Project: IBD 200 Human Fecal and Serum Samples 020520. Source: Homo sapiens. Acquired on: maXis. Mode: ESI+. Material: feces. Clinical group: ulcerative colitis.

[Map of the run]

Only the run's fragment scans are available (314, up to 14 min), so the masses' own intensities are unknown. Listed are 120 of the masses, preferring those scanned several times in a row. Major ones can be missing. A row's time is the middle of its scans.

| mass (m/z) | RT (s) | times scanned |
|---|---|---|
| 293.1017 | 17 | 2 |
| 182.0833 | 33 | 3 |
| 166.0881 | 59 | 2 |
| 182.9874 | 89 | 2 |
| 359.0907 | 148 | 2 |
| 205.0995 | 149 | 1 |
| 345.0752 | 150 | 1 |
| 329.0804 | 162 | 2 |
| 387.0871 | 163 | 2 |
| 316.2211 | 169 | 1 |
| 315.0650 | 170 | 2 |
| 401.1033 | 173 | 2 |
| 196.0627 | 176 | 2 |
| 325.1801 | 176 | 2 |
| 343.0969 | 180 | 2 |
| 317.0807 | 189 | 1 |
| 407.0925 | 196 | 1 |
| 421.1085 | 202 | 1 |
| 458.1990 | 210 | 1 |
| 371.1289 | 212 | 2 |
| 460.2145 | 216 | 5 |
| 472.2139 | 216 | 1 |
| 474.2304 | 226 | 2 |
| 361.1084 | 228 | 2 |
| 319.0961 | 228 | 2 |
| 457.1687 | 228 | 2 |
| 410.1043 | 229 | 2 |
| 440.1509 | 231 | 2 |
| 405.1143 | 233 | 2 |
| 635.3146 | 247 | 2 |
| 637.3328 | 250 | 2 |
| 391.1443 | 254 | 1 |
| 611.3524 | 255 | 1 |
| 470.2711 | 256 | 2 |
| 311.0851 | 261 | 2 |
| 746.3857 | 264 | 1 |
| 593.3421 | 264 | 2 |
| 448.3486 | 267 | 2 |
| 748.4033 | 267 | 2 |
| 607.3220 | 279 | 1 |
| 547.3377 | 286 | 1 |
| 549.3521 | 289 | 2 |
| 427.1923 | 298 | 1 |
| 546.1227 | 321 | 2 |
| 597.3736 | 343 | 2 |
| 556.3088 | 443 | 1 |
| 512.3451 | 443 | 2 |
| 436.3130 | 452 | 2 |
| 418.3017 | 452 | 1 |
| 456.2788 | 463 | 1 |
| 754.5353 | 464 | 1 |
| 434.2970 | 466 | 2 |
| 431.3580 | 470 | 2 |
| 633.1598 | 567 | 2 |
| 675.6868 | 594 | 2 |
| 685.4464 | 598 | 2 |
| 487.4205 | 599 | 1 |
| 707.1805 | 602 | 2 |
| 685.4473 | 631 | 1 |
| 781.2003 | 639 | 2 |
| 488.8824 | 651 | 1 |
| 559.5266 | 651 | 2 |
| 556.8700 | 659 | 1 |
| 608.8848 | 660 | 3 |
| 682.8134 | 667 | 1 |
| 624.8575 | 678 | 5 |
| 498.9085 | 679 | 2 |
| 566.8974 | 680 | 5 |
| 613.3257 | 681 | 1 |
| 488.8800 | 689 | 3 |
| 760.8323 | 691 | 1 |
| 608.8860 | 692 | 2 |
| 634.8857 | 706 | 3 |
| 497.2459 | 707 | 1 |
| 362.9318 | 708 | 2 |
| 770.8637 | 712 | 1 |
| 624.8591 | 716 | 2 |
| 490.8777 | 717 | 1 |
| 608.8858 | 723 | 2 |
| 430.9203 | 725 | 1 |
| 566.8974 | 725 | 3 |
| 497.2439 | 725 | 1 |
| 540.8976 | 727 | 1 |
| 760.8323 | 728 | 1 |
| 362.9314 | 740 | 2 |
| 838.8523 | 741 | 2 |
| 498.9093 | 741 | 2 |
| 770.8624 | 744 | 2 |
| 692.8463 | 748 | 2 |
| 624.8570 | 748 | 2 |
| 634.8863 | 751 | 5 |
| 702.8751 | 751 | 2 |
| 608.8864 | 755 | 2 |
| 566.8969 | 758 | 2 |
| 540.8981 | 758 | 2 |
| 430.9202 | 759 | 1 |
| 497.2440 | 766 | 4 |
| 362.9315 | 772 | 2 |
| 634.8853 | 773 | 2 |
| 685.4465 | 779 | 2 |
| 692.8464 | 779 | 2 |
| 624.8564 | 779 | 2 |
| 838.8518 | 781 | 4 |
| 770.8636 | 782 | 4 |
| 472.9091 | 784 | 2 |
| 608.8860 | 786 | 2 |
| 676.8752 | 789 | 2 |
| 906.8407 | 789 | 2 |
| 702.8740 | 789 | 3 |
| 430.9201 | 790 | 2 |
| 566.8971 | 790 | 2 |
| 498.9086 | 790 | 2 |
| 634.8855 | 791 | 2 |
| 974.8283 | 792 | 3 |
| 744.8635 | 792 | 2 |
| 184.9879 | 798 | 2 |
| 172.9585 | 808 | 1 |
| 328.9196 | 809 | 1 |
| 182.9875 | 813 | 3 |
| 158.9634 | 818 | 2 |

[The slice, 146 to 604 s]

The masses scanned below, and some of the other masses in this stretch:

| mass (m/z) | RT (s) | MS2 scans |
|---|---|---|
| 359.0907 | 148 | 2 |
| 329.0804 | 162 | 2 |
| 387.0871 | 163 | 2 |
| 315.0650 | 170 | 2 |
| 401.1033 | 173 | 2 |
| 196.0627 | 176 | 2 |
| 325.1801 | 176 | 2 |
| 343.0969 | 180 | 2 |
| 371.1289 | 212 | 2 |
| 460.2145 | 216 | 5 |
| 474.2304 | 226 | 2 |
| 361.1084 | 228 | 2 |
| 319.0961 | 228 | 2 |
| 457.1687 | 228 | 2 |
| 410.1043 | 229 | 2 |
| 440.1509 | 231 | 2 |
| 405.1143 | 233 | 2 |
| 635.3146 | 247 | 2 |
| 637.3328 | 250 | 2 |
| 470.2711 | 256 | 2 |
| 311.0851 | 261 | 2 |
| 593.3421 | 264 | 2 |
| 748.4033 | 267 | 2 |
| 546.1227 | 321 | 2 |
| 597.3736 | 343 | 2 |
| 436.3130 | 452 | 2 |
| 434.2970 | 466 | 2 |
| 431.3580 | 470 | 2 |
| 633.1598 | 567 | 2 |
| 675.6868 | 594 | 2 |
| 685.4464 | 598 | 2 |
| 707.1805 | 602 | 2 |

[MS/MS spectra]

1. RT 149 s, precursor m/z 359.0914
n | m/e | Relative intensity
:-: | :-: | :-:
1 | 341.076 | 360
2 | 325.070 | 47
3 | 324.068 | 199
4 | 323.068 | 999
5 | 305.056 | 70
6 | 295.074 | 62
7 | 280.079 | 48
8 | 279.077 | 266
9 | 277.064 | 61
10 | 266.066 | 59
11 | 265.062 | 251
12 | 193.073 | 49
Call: Best ion formula, uncertain: C17H15N2O7+. A better scan would help confirm this.
Peak formulas, by exact mass:
- m/z 265.062 C15H9N2O3+ (loss of C2H6O4)
- m/z 277.064 C16H9N2O3+
- m/z 279.077 C16H11N2O3+ (loss of CH4O4)
- m/z 295.074 C16H11N2O4+ (loss of CH2O2 + H2O)
- m/z 305.056 C17H9N2O4+ (loss of 3 H2O)
- m/z 323.068 C17H11N2O5+ (loss of 2 H2O)
- m/z 341.076 C17H13N2O6+ (loss of H2O)

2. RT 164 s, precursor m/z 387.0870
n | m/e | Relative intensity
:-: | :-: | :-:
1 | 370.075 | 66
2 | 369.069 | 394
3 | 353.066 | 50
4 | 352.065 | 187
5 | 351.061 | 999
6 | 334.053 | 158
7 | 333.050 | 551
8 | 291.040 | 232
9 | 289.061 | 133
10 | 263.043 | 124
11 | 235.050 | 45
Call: Likely formula C18H14N2O8 ([M+H]+, ion C18H15N2O8+).
Peak formulas, by exact mass:
- m/z 289.061 C17H9N2O3+
- m/z 351.061 C18H11N2O6+ (loss of 2 H2O)
- m/z 369.069 C18H13N2O7+ (loss of H2O)

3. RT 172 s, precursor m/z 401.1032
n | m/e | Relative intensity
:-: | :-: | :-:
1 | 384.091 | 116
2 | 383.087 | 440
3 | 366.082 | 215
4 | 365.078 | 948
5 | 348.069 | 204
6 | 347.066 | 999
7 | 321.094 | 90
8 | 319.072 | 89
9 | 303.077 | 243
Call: Likely formula C19H16N2O8 ([M+H]+, ion C19H17N2O8+).
Peak formulas, by exact mass:
- m/z 303.077 C18H11N2O3+
- m/z 319.072 C18H11N2O4+
- m/z 347.066 C19H11N2O5+ (loss of 3 H2O)
- m/z 365.078 C19H13N2O6+ (loss of 2 H2O)
- m/z 383.087 C19H15N2O7+ (loss of H2O)

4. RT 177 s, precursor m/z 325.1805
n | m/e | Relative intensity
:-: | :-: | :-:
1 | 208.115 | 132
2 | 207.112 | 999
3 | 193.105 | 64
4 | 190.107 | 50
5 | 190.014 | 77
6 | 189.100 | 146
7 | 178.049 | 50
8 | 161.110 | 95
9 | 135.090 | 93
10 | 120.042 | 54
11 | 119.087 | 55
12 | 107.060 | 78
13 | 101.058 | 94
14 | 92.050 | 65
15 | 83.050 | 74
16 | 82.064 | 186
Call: Best ion formula, uncertain: C16H25N2O5+.
Peak formulas, by exact mass:
- m/z 82.064 C5H8N+
- m/z 83.050 C5H7O+
- m/z 92.050 C6H6N+
- m/z 101.058 C5H9O2+
- m/z 107.060 C6H7N2+
- m/z 119.087 C9H11+
- m/z 135.090 C8H11N2+ (loss of C8H14O5)
- m/z 178.049 C9H8NO3+ (loss of C7H17NO2)
- m/z 190.107 C8H16NO4+ (loss of C8H9NO)
- m/z 193.105 C8H17O5+ (loss of C8H8N2)
- m/z 207.112 C11H15N2O2+ (loss of C5H10O3)

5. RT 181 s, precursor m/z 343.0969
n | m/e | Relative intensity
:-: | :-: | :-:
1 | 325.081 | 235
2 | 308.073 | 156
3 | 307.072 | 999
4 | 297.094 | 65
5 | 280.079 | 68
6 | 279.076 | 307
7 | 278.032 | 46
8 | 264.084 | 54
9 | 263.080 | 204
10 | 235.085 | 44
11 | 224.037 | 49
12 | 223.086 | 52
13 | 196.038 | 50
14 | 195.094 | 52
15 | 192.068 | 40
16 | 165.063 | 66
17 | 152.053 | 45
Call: Likely formula C17H14N2O6 ([M+H]+, ion C17H15N2O6+).
Peak formulas, by exact mass:
- m/z 195.094 C13H11N2+ (loss of C4H4O6)
- m/z 223.086 C14H11N2O+ (loss of C3H4O5)
- m/z 235.085 C15H11N2O+ (loss of C2H4O5)
- m/z 263.080 C16H11N2O2+ (loss of CH4O4)
- m/z 279.076 C16H11N2O3+ (loss of CH2O2 + H2O)
- m/z 307.072 C17H11N2O4+ (loss of 2 H2O)
- m/z 325.081 C17H13N2O5+ (loss of H2O)

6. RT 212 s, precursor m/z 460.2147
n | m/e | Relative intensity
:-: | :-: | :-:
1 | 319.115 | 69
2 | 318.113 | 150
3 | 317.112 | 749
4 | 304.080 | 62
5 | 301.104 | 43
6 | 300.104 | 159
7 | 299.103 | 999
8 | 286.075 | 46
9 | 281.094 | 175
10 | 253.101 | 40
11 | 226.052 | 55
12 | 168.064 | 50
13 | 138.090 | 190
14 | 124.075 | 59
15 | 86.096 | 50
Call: Best ion formula, uncertain: C23H30N3O7+.
Peak formulas, by exact mass:
- m/z 86.096 C5H12N+
- m/z 124.075 C7H10NO+
- m/z 138.090 C8H12NO+
- m/z 168.064 C8H10NO3+
- m/z 304.080 C15H14NO6+ (loss of C8H16N2O)
- m/z 317.112 C16H17N2O5+ (loss of C7H13NO2)

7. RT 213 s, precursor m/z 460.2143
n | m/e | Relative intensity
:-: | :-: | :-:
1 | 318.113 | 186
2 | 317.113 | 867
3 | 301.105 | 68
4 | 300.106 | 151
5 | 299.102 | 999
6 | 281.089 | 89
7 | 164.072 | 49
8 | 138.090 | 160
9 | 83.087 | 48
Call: Best ion formula, uncertain: C23H30N3O7+.
Peak formulas, by exact mass:
- m/z 138.090 C8H12NO+
- m/z 164.072 C9H10NO2+
- m/z 299.102 C16H15N2O4+ (loss of C7H15NO3)
- m/z 317.113 C16H17N2O5+ (loss of C7H13NO2)
- m/z 318.113 C20H16NO3+

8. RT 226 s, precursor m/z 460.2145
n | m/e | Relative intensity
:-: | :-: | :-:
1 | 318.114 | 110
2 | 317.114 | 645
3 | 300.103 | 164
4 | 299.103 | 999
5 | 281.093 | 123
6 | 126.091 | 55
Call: Best ion formula, uncertain: C23H30N3O7+.
Peak formulas, by exact mass:
- m/z 126.091 C7H12NO+
- m/z 300.103 C20H14NO2+

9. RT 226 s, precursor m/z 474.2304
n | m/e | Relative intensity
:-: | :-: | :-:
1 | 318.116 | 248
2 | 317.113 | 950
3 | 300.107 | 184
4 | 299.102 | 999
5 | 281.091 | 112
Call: Best ion formula, uncertain: C24H32N3O7+.
Peak formulas, by exact mass:
- m/z 281.091 C16H13N2O3+ (loss of C8H19NO4)
- m/z 299.102 C16H15N2O4+ (loss of C8H17NO3)
- m/z 317.113 C16H17N2O5+ (loss of C8H15NO2)

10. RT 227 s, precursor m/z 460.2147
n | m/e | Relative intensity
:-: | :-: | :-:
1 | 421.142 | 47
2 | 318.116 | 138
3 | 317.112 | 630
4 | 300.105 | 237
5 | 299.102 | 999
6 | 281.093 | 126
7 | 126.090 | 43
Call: Best ion formula, uncertain: C23H30N3O7+.
Peak formulas, by exact mass:
- m/z 126.090 C7H12NO+
- m/z 299.102 C16H15N2O4+ (loss of C7H15NO3)
- m/z 317.112 C16H17N2O5+ (loss of C7H13NO2)

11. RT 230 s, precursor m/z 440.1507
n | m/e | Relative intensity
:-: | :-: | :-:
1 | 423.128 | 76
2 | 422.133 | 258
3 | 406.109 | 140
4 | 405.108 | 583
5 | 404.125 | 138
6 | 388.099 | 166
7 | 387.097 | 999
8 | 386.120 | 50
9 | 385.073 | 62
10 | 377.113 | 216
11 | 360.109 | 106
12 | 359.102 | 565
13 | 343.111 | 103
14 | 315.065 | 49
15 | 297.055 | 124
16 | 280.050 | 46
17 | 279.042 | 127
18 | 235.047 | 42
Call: Likely formula C22H21N3O7 ([M+H]+, ion C22H22N3O7+).
Peak formulas, by exact mass:
- m/z 343.111 C21H15N2O3+
- m/z 359.102 C21H15N2O4+
- m/z 377.113 C21H17N2O5+ (loss of CH5NO2)
- m/z 386.120 C20H20NO7+ (loss of C2H2N2)
- m/z 387.097 C22H15N2O5+ (loss of 2 H2O + NH3)
- m/z 404.125 C22H18N3O5+ (loss of 2 H2O)
- m/z 405.108 C22H17N2O6+ (loss of H2O + NH3)
- m/z 422.133 C22H20N3O6+ (loss of H2O)

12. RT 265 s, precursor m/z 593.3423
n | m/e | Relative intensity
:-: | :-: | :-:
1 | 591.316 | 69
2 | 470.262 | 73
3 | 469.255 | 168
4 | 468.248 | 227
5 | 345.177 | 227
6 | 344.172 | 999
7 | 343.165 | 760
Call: Likely formula C33H44N4O6 ([M+H]+, ion C33H45N4O6+).
Possible structures for C33H44N4O6 [M+H]+ (probability):
- CCC1=C(C)C(=O)NC1CC1=NC(=Cc2[nH]c(CC3NC(=O)C(CC)C3C)c(C)c2CCC(=O)O)C(CCC(=O)O)=C1C (in silico) 12%
- CCC=C(C)C(Cc1[nH]c(C=C2N=C(CC3NC(=O)C(C)=C3CC)C(C)=C2CCC(=O)O)c(CCC(=O)O)c1C)NC=O 4%
- other 84%
Peak formulas, by exact mass:
- m/z 469.255 C28H37O6+ (loss of C5H8N4)

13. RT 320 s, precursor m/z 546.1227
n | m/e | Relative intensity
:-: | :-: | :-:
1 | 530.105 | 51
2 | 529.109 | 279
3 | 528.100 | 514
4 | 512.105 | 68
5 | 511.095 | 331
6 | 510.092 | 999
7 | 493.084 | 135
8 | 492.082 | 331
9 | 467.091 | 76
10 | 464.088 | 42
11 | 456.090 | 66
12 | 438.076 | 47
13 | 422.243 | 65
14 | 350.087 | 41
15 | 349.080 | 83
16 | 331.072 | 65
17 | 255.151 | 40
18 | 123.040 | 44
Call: Likely formula C27H19N3O10 ([M+H]+, ion C27H20N3O10+).
Possible structures for C27H19N3O10 [M+H]+ (probability):
- O=C(O)c1cc(N=C2C=C(Nc3ccc(O)c(C(=O)O)c3)C(=Nc3ccc(O)c(C(=O)O)c3)C=C2O)ccc1O 16%
- other 84%
Peak formulas, by exact mass:
- m/z 123.040 C2H7N2O4+
- m/z 464.088 C26H14N3O6+
- m/z 492.082 C27H14N3O7+ (loss of 3 H2O)
- m/z 510.092 C27H16N3O8+ (loss of 2 H2O)
- m/z 528.100 C27H18N3O9+ (loss of H2O)

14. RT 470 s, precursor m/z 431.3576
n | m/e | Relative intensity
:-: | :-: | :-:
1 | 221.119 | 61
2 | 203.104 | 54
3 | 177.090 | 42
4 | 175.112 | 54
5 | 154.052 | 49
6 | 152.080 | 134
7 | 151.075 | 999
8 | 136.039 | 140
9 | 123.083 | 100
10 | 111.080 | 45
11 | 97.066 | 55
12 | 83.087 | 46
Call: Best ion formula, uncertain: C28H47O3+.
Possible structures for C28H46O3 [M+H]+ (probability):
- Cc1c(O)cc2c(c1C)OC(C)(C(=O)CCC(C)CCCC(C)CCCC(C)C)CC2 (in silico) 8%
- Cc1c(O)cc2c(c1C)OC(C)(CCCC(C)CCCC(C)CCCC(C)C)CC2=O 5%
- Cc1cc(O)c(C=O)c2c1OC(C)(CCCC(C)CCCC(C)CCCC(C)C)CC2 4%
- Cc1c(O)cc2c(c1C)OC(C)(CCCC(C)CCCC(C)CCCC(C)C=O)CC2 (in silico) 3%
- other 80%
Peak formulas, by exact mass:
- m/z 83.087 C6H11+
- m/z 97.066 C6H9O+
- m/z 111.080 C7H11O+
- m/z 151.075 C9H11O2+
- m/z 175.112 C12H15O+
- m/z 177.090 C11H13O2+
- m/z 203.104 C13H15O2+
- m/z 221.119 C13H17O3+

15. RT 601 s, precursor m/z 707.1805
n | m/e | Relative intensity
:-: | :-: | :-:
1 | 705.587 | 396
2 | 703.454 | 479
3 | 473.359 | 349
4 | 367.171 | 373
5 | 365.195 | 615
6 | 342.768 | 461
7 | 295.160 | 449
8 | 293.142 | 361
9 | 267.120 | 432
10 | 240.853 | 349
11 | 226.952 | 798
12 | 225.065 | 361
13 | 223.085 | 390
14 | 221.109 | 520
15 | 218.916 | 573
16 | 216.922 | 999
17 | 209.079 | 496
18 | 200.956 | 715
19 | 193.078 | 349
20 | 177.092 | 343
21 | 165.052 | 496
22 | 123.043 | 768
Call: Composition C30H36NaO18+; not identified further. This ion alone may not settle the call.

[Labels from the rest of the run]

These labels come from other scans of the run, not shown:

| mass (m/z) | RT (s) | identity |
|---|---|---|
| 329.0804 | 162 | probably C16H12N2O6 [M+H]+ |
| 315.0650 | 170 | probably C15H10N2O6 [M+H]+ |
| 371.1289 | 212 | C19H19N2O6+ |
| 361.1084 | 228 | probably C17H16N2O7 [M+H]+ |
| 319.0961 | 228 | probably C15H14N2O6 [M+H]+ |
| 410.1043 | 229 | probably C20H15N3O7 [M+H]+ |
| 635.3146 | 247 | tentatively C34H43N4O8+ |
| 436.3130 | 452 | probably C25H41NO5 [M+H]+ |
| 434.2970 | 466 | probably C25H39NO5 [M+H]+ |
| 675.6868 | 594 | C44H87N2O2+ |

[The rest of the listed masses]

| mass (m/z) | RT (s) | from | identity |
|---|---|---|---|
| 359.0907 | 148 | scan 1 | tentatively C17H15N2O7+ |
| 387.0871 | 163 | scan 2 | probably C18H14N2O8 [M+H]+ |
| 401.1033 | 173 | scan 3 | probably C19H16N2O8 [M+H]+ |
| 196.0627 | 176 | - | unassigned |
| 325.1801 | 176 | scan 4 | tentatively C16H25N2O5+ |
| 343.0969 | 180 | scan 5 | probably C17H14N2O6 [M+H]+ |
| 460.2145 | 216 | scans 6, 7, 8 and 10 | tentatively C23H30N3O7+ |
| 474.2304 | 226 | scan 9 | tentatively C24H32N3O7+ |
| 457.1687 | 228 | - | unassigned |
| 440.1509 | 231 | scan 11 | probably C22H21N3O7 [M+H]+ |
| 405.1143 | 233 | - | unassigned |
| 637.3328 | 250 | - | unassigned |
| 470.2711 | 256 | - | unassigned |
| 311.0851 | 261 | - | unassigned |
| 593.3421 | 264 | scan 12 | probably C33H44N4O6 [M+H]+ |
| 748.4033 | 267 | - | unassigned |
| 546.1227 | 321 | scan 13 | probably C27H19N3O10 [M+H]+ |
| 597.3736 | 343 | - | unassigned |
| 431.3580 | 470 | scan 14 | tentatively C28H47O3+ |
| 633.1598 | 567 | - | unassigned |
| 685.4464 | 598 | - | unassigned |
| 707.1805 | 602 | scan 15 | probably C30H36NaO18+ |